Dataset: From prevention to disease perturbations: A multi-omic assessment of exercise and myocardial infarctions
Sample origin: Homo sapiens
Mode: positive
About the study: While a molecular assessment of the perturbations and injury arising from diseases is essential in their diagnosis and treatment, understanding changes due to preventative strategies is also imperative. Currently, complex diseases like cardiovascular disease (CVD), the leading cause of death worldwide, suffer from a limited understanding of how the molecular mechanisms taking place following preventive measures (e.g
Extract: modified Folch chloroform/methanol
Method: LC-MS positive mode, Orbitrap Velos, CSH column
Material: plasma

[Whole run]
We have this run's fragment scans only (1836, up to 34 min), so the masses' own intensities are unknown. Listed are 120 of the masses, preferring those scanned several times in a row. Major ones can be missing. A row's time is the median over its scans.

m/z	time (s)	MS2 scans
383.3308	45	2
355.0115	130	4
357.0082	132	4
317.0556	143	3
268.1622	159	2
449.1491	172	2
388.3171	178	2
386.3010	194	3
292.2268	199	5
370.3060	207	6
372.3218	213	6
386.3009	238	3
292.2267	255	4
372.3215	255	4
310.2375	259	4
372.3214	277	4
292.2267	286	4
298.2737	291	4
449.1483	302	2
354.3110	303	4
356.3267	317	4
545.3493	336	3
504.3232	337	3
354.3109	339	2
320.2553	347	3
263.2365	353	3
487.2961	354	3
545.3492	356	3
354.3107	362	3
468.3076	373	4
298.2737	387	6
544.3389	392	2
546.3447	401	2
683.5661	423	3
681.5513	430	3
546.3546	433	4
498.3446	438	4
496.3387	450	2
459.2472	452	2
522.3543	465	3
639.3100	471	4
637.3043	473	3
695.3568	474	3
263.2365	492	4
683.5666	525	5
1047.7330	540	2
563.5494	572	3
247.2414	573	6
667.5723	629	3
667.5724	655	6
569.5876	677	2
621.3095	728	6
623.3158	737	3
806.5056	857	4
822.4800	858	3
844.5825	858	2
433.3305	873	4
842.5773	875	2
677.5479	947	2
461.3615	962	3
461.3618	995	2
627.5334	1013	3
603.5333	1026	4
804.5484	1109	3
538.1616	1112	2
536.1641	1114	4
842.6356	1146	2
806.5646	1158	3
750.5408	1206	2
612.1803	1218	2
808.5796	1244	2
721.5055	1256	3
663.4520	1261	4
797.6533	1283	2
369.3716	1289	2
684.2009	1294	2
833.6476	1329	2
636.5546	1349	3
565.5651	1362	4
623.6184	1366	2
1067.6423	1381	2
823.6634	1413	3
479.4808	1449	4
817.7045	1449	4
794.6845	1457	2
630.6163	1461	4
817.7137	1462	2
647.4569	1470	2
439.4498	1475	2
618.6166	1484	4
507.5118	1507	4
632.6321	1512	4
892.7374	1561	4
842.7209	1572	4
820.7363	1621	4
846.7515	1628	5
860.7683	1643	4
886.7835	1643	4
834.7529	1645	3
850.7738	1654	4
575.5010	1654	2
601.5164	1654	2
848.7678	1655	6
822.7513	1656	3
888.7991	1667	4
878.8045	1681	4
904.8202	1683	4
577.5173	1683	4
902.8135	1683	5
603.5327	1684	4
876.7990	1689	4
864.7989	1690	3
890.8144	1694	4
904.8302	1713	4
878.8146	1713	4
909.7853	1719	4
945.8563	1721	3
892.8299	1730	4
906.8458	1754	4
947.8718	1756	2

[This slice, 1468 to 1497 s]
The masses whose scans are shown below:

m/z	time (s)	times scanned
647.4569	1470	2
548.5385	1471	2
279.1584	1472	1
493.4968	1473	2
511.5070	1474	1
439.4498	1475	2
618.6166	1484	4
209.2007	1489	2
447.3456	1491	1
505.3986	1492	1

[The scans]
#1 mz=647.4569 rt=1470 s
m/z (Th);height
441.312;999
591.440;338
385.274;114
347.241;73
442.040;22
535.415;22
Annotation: Composition C42H64O3P+; not identified further. This scan alone may not settle the call.

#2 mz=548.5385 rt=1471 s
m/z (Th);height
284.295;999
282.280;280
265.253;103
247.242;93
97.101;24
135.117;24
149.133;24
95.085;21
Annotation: Composition C36H70NO2+; not identified further. Likely class: Fatty Acyls.
Assigned peaks: 247.242 C18H31+ | 265.253 C18H33O+ | 282.280 C18H36NO+ | 284.295 C18H38NO+

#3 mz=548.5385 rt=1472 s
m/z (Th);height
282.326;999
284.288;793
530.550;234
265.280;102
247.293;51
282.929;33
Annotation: Composition C36H70NO2+; not identified further. This scan alone may not settle the call. Much of the strong signal is not assigned to this ion.

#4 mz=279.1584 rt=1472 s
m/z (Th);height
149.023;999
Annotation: Ion C16H23O4+, likely [M+H]+ of C16H22O4; structure open. Likely class: Benzene and substituted derivatives. This scan alone may not settle the call.
Assigned peaks: 149.023 C8H5O3+
Chance of each structure for C16H22O4 [M+H]+: Dibutyl phthalate, CCCCOC(=O)c1ccccc1C(=O)OCCCC (0.25) | Diisobutyl phthalate, CC(C)COC(=O)c1ccccc1C(=O)OCC(C)C (0.07) | Octyl hydrogen phthalate, CCCCCCCCOC(=O)c1ccccc1C(=O)O (0.05) | other (0.63)

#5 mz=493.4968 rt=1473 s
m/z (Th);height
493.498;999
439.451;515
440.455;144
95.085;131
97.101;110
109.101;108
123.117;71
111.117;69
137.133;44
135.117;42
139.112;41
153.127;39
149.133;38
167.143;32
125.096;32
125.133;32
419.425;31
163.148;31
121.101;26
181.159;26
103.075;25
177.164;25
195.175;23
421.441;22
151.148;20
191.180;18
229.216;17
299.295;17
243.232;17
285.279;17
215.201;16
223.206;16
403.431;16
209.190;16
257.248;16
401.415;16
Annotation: Best ion formula, uncertain: C33H65O2+. This scan alone may not settle the call.
Assigned peaks: 95.085 C7H11+ | 97.101 C7H13+ | 103.075 C5H11O2+ | 109.101 C8H13+ | 111.117 C8H15+ | 121.101 C9H13+ | 123.117 C9H15+ | 125.096 C8H13O+ | 125.133 C9H17+ | 135.117 C10H15+ | 137.133 C10H17+ | 139.112 C9H15O+ | 149.133 C11H17+ | 153.127 C10H17O+ | 163.148 C12H19+ | 167.143 C11H19O+ | 177.164 C13H21+ | 181.159 C12H21O+ | 195.175 C13H23O+ | 419.425 C29H55O+ (loss of C4H10O) | 421.441 C29H57O+ (loss of C4H8O) | 439.451 C29H59O2+ (loss of C4H6) | 493.498 C33H65O2+ (precursor)

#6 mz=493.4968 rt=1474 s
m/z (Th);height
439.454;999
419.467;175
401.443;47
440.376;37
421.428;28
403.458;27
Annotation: Best ion formula, uncertain: C33H65O2+. This scan alone may not settle the call.

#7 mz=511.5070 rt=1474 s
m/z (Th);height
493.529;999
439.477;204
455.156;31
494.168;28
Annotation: Best ion formula, uncertain: C33H67O3+. This scan alone may not settle the call. Much of the strong signal is not assigned to this ion.

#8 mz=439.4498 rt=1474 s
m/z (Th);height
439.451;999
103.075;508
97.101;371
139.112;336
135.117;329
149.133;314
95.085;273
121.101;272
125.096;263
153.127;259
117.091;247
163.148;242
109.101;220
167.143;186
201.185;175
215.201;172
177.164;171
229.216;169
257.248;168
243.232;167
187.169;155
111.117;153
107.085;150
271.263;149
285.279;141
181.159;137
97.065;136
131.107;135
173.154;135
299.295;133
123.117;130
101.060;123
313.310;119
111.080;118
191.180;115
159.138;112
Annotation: Composition C29H59O2+; not identified further. Likely class: Fatty Acyls.
Assigned peaks: 95.085 C7H11+ | 97.065 C6H9O+ | 97.101 C7H13+ | 101.060 C5H9O2+ | 103.075 C5H11O2+ | 107.085 C8H11+ | 109.101 C8H13+ | 111.080 C7H11O+ | 111.117 C8H15+ | 117.091 C6H13O2+ | 121.101 C9H13+ | 123.117 C9H15+ | 125.096 C8H13O+ | 131.107 C7H15O2+ | 135.117 C10H15+ | 139.112 C9H15O+ | 149.133 C11H17+ | 153.127 C10H17O+ | 159.138 C9H19O2+ | 163.148 C12H19+ | 167.143 C11H19O+ | 173.154 C10H21O2+ | 177.164 C13H21+ | 181.159 C12H21O+ | 187.169 C11H23O2+ | 191.180 C14H23+ | 201.185 C12H25O2+ | 215.201 C13H27O2+ | 229.216 C14H29O2+ | 243.232 C15H31O2+ | 257.248 C16H33O2+ | 271.263 C17H35O2+ | 285.279 C18H37O2+ | 299.295 C19H39O2+ | 313.310 C20H41O2+ | 439.451 C29H59O2+ (precursor)

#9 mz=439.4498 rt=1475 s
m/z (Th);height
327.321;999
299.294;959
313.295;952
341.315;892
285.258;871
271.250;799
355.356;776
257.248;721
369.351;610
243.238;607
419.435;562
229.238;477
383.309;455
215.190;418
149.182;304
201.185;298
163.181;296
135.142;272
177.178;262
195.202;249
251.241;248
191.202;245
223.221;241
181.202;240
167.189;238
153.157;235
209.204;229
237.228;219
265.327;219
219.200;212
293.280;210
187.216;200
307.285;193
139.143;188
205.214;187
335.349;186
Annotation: Composition C29H59O2+; not identified further. This scan alone may not settle the call. Much of the strong signal is not assigned to this ion.

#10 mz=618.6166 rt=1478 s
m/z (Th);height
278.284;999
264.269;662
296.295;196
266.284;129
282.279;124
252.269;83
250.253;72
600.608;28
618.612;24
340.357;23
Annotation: Lipid: Cer 41:1;O2 (C41H81NO3, [M+H-H2O]+).
Assigned peaks: 250.253 C17H32N+ | 252.269 C17H34N+ | 264.269 C18H34N+ | 266.284 C18H36N+ | 278.284 C19H36N+ | 282.279 C18H36NO+ | 296.295 C19H38NO+ | 618.612 C41H80NO2+ (precursor)

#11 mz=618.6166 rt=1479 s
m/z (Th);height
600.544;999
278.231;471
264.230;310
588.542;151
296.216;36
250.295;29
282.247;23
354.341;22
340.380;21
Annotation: Composition C41H80NO2+; not identified further. This scan alone may not settle the call. Much of the strong signal is not assigned to this ion.

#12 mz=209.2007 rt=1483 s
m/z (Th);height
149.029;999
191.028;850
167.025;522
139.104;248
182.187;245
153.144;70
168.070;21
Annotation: Composition C13H25N2+; not identified further. This scan alone may not settle the call. Much of the strong signal is not assigned to this ion.

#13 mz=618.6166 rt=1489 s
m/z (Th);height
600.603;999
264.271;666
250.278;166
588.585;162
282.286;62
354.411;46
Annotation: Composition C41H80NO2+; not identified further. This scan alone may not settle the call.

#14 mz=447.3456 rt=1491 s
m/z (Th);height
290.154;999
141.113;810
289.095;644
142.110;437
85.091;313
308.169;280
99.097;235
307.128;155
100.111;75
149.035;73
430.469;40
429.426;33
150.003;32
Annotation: Best ion formula, uncertain: C28H47O4+. This scan alone may not settle the call. Much of the strong signal is not assigned to this ion.

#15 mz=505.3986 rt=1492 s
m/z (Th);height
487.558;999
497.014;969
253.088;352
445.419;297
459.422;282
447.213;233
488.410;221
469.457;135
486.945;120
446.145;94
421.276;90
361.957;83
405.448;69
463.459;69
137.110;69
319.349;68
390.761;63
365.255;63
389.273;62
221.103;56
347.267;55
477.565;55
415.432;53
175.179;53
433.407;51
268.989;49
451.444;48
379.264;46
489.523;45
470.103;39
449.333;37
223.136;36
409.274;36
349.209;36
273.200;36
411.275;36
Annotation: Best ion formula, uncertain: C30H53N2O4+. This scan alone may not settle the call.

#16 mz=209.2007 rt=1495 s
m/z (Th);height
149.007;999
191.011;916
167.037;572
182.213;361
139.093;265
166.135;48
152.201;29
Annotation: Composition C13H25N2+; not identified further. This scan alone may not settle the call. Much of the strong signal is not assigned to this ion.

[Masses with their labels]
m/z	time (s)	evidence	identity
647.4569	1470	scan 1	probably C42H64O3P+
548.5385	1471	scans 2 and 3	C36H70NO2+
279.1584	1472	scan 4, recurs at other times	probably C16H22O4 [M+H]+ (perhaps background, or a peak's tail)
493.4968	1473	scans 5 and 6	tentatively C33H65O2+
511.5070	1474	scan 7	tentatively C33H67O3+ (the spectrum may be mixed)
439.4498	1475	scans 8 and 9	C29H59O2+
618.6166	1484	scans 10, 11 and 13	Cer 41:1;O2, C41H81NO3 [M+H-H2O]+
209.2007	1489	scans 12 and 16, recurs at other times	probably C13H25N2+ (the spectrum may be mixed) (perhaps background, or a peak's tail)
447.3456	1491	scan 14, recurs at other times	tentatively C28H47O4+ (the spectrum may be mixed) (perhaps background, or a peak's tail)
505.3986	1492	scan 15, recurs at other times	tentatively C30H53N2O4+ (perhaps background, or a peak's tail)